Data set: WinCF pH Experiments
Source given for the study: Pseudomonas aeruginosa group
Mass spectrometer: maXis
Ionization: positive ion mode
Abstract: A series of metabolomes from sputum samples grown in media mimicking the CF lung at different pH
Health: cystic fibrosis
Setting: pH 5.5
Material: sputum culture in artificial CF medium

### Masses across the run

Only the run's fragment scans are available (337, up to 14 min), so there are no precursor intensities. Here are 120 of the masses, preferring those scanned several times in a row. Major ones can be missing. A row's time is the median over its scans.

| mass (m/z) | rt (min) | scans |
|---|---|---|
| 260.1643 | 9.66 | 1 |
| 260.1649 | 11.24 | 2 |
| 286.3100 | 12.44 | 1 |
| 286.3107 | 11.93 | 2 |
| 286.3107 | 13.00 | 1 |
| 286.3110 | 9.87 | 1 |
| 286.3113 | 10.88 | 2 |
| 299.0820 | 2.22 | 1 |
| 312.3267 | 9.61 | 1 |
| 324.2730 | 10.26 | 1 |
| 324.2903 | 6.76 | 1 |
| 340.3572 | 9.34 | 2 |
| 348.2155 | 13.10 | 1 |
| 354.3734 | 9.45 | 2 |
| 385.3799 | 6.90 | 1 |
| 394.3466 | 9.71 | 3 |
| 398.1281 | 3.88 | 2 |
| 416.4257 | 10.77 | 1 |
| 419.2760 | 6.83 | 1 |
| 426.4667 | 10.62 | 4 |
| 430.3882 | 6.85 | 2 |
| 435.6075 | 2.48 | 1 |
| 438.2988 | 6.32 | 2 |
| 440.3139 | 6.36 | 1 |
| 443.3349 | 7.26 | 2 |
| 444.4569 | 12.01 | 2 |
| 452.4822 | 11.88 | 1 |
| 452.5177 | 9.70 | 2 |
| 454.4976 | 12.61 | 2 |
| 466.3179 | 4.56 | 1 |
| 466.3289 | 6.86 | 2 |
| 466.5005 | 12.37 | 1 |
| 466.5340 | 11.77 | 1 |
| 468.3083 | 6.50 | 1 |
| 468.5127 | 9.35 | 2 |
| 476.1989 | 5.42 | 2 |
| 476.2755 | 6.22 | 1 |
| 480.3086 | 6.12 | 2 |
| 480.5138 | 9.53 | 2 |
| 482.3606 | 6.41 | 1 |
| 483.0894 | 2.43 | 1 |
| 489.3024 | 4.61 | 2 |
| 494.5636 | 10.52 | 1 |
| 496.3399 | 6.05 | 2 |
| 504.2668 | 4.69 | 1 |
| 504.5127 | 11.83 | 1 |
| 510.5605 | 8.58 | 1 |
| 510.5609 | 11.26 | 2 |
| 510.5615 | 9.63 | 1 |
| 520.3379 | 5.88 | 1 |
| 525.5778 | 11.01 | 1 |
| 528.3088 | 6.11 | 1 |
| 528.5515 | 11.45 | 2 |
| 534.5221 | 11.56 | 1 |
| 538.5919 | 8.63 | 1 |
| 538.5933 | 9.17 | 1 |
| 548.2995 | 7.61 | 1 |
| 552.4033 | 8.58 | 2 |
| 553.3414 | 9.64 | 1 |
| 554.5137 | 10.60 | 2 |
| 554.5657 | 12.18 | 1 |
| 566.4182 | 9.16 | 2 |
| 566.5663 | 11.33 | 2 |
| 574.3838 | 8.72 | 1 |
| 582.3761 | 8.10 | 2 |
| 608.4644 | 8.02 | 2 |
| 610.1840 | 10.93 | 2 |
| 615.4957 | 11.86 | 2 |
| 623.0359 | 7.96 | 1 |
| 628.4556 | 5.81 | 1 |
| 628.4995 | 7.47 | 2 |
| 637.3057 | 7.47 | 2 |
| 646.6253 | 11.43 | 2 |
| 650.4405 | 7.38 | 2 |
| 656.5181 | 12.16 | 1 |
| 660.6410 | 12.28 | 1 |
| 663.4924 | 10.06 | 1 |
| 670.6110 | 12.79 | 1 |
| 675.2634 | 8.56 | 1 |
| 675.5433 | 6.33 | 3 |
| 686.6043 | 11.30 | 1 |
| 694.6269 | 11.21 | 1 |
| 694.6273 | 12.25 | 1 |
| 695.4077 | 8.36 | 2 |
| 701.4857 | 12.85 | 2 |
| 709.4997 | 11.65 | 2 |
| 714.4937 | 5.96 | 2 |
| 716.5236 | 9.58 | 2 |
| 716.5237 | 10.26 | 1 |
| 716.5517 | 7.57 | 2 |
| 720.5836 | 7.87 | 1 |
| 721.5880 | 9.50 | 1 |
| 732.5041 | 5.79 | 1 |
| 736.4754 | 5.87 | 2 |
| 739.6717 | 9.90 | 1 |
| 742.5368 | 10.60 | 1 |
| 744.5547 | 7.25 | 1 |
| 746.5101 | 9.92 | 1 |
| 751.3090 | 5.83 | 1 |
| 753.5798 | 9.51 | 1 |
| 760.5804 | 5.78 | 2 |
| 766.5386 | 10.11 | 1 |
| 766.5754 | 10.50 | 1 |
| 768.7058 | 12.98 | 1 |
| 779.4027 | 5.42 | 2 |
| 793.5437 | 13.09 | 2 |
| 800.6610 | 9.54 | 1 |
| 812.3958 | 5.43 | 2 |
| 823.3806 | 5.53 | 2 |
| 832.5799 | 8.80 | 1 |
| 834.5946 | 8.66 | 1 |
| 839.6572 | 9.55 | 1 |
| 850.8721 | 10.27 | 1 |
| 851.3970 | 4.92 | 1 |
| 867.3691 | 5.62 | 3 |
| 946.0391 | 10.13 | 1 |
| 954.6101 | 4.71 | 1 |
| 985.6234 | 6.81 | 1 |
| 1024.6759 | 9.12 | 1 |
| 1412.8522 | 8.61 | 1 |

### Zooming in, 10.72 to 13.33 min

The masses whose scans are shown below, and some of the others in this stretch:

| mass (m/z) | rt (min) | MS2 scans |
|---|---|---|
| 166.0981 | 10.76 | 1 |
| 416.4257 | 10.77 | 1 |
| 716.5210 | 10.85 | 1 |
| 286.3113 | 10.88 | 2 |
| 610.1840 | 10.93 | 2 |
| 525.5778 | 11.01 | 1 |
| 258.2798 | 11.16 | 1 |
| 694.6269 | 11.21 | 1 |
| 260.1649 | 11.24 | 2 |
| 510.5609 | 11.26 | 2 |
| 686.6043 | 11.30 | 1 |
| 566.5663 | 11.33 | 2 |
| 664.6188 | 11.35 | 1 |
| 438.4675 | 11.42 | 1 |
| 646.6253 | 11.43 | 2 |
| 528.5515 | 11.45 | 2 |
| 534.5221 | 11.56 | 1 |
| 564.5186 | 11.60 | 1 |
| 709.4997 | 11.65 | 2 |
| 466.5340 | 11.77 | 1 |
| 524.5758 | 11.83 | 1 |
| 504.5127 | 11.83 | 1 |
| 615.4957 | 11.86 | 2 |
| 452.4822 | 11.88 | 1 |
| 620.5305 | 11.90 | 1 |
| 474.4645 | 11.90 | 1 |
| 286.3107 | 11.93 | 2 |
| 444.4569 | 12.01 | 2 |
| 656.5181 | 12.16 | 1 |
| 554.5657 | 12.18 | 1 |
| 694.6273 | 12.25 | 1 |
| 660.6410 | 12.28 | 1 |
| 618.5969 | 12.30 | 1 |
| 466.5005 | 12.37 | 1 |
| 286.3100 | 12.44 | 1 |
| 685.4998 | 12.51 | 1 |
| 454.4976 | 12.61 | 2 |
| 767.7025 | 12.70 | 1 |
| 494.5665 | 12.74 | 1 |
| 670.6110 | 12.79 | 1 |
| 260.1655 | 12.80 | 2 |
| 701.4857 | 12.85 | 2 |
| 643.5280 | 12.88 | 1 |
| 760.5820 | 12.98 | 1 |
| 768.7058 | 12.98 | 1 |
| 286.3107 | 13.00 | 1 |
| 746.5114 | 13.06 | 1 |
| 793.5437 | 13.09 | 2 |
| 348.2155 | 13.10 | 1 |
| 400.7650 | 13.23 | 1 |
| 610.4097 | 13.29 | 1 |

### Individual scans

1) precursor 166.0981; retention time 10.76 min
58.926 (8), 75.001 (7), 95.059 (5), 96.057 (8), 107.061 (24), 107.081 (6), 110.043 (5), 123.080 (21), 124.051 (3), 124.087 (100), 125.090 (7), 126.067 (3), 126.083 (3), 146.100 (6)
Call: Peaks explained: 124.087 C6H10N3+, 107.061 C6H7N2+. C8H12N3O+; most likely C8H11N3O as [M+H]+. No structure assigned.
Chance of each structure for C8H11N3O [M+H]+:
  18% N-(4,6-dimethylpyrimidin-2-yl)acetamide, CC(=O)Nc1nc(C)cc(C)n1
  82% not listed

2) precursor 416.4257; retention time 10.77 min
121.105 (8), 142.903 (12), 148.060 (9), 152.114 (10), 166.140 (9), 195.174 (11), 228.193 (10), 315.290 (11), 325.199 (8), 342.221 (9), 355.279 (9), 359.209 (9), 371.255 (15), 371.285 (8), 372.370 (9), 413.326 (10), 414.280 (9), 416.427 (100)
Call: Ion formula probably C29H54N+.

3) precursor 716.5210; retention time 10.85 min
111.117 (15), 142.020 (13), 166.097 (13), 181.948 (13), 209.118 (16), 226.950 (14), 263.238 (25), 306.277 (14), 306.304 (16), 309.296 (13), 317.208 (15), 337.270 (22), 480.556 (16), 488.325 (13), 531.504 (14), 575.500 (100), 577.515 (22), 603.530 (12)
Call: Fragment formulas: 577.515 C37H69O4+, 575.500 C37H67O4+, 263.238 C18H31O+. Ion formula probably C39H75NO8P+.

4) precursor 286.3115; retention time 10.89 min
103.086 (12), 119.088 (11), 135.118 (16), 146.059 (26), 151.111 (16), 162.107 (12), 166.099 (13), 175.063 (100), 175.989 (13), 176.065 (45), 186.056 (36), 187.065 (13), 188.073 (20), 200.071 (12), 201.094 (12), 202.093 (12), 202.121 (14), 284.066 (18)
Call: Ion formula probably C18H40NO+. This scan alone may not settle the call. Much of the strong signal is not assigned to this ion.

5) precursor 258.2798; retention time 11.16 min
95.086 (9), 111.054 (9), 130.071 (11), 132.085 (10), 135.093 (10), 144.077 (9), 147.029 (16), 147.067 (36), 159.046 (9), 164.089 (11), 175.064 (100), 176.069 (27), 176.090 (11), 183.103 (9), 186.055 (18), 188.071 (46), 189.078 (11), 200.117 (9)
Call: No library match. No formula scored well.

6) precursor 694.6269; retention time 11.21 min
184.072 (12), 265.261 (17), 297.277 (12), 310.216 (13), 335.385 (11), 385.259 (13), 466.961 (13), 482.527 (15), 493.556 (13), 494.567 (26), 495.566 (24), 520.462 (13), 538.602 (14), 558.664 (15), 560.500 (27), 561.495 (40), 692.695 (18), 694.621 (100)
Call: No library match. Candidate ion formulas, none certain: C42H84N3O2S+, score 0.24.

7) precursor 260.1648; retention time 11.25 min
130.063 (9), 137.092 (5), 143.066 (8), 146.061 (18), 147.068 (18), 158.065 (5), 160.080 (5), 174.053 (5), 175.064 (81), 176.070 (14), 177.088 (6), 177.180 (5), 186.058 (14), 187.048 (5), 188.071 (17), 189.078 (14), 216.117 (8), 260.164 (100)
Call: Composition C16H22NO2+; not identified further. This scan alone may not settle the call.

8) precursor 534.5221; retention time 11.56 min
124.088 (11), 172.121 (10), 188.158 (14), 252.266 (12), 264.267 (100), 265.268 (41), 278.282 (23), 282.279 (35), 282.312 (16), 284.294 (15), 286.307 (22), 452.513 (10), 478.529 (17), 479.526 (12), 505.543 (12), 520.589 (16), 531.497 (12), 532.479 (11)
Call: Lipid: Cer 18:1;O2/17:0 (C35H69NO3, [M+H-H2O]+).

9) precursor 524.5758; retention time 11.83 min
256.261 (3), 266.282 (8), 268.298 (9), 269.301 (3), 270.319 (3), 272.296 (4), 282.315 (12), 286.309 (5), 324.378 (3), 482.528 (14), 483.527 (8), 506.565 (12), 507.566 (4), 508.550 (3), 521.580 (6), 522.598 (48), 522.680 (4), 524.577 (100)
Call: Fragment formulas: 506.565 C35H72N+, 482.528 C32H68NO+, 282.315 C19H40N+, 268.298 C18H38N+. Ion formula probably C35H74NO+.

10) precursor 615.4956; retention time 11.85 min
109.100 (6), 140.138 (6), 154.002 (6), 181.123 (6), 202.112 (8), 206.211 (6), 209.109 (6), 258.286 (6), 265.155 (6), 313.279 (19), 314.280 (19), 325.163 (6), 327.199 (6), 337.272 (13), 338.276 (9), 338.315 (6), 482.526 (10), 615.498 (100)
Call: Composition C37H68NaO5+; not identified further. This ion alone may not settle the call.

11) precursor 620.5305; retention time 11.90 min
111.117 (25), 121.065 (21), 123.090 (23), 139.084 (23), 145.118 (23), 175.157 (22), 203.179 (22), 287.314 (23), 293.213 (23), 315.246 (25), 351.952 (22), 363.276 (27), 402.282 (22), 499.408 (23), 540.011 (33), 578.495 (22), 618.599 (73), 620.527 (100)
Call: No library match. No formula scored well. Small ions: 111.117 C8H15+.

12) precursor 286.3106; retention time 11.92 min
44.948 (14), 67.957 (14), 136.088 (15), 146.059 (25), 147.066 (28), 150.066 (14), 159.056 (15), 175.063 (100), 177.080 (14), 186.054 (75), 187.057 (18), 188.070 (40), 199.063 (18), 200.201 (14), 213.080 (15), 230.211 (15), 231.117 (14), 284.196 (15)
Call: Ion formula probably C18H40NO+. Much of the strong signal is not assigned to this ion.

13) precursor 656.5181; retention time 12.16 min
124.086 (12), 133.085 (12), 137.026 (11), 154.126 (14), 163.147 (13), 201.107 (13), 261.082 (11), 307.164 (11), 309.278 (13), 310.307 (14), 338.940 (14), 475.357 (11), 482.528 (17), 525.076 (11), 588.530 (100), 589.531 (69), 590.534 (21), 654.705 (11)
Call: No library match. No formula scored well. Small ions: 163.147 C12H19+, 124.086 C6H10N3+.

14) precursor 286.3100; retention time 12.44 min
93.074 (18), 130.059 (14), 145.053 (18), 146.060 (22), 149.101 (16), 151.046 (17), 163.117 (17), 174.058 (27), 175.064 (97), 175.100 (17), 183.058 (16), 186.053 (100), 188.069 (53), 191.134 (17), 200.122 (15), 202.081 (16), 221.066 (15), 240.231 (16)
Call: Ion formula probably C18H40NO+. Much of the strong signal is not assigned to this ion.

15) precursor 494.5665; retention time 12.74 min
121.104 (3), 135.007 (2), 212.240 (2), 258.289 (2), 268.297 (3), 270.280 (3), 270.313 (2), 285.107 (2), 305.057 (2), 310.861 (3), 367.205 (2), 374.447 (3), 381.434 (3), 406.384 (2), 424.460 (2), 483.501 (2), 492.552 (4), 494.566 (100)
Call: Ion formula probably C34H72N+.

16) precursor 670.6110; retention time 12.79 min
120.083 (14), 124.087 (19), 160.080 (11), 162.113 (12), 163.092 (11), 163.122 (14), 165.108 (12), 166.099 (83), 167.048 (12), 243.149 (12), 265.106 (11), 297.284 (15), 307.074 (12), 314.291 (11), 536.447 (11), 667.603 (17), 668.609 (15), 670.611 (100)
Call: Ion formula probably C42H81NNaO3+. This ion alone may not settle the call.

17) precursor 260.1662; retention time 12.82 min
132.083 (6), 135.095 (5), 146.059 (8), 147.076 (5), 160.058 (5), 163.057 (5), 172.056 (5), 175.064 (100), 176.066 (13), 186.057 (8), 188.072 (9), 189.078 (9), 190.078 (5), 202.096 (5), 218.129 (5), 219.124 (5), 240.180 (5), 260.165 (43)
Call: C16H22NO2+; most likely C16H21NO2 as [M+H]+. No structure assigned. Likely class: Quinolines and derivatives.
Chance of each structure for C16H21NO2 [M+H]+:
  15% 2-heptyl-3-hydroxy-4(1H)-Quinolone, CCCCCCCc1nc2ccccc2c(O)c1O
  85% not listed

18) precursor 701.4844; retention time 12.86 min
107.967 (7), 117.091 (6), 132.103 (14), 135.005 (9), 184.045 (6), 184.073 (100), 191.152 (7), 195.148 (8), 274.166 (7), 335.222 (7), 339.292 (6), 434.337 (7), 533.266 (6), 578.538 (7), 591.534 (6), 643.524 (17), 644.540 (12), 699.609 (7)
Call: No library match. No formula scored well. Small ions: 132.103 C6H14NO2+, 117.091 C6H13O2+.

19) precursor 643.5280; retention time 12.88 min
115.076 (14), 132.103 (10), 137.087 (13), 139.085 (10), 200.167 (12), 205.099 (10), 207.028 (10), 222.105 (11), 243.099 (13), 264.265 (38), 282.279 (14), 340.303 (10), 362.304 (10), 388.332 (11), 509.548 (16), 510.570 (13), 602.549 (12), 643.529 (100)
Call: Ion formula probably C39H72NaO5+. This ion alone may not settle the call.

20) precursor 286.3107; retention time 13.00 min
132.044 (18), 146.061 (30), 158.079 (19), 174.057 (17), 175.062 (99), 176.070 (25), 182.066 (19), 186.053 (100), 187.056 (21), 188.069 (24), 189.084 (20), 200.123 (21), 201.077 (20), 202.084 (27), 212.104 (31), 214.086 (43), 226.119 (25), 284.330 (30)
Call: Ion formula probably C18H40NO+. Much of the strong signal is not assigned to this ion.

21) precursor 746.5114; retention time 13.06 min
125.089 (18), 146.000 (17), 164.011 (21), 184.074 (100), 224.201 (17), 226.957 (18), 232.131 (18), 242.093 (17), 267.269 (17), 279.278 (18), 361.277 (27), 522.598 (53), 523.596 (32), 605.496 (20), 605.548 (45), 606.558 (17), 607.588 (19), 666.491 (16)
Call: Ion formula probably C43H73NO7P+.

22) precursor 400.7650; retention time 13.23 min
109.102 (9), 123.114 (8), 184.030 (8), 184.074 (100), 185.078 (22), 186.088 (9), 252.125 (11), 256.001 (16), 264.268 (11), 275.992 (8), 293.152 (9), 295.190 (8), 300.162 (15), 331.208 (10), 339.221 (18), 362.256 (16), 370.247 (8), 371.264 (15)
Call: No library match. No formula scored well. Small ions: 109.102 C8H13+.

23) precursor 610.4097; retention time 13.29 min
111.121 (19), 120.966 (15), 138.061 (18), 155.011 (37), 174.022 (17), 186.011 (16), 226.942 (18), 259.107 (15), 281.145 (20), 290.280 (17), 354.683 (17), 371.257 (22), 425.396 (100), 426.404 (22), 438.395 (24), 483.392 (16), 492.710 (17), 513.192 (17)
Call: Ion formula probably C30H61NO9P+. Much of the strong signal is not assigned to this ion.

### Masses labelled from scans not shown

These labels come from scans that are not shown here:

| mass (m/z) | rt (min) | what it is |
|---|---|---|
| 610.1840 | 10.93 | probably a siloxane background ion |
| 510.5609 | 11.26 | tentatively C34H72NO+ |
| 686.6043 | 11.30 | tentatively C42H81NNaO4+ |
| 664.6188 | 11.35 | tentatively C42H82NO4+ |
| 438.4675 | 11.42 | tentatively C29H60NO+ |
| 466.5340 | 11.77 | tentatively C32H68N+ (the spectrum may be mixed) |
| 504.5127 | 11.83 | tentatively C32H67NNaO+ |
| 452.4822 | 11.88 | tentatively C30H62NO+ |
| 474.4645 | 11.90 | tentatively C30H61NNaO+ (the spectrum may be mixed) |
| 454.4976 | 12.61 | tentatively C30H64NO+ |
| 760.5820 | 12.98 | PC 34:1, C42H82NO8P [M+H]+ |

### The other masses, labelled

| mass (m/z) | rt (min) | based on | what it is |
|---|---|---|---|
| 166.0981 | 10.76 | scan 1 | probably C8H11N3O [M+H]+ |
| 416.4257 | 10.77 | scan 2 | tentatively C29H54N+ |
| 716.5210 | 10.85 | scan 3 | tentatively C39H75NO8P+ |
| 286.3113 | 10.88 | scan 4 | tentatively C18H40NO+ (the spectrum may be mixed) |
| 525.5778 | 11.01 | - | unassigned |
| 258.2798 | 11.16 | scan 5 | unassigned |
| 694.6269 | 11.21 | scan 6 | unassigned |
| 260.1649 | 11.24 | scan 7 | probably C16H22NO2+ |
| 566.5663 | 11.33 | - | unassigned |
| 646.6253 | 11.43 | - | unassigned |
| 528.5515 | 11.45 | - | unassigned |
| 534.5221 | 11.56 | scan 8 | Cer 18:1;O2/17:0, C35H69NO3 [M+H-H2O]+ |
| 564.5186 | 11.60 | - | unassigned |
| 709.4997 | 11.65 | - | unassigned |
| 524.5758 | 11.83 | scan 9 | tentatively C35H74NO+ |
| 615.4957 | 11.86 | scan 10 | probably C37H68NaO5+ |
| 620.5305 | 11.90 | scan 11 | unassigned |
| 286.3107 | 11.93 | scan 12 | tentatively C18H40NO+ (the spectrum may be mixed) |
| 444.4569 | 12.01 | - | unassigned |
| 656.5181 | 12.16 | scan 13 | unassigned |
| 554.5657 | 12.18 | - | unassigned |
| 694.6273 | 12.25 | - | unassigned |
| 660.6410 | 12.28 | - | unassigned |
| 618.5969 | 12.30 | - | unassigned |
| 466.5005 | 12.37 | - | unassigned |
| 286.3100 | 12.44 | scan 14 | tentatively C18H40NO+ (the spectrum may be mixed) |
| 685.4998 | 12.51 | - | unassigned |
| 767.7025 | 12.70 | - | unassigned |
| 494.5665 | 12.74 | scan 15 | tentatively C34H72N+ |
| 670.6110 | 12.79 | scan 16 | tentatively C42H81NNaO3+ |
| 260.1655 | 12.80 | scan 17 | probably C16H21NO2 [M+H]+ |
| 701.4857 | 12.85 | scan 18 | unassigned |
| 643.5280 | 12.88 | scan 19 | tentatively C39H72NaO5+ |
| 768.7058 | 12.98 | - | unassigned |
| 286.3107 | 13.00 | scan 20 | tentatively C18H40NO+ (the spectrum may be mixed) |
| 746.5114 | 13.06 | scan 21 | tentatively C43H73NO7P+ |
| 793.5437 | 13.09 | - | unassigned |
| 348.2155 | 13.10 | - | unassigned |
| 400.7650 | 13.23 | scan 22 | unassigned |
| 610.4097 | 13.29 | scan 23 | tentatively C30H61NO9P+ (the spectrum may be mixed) |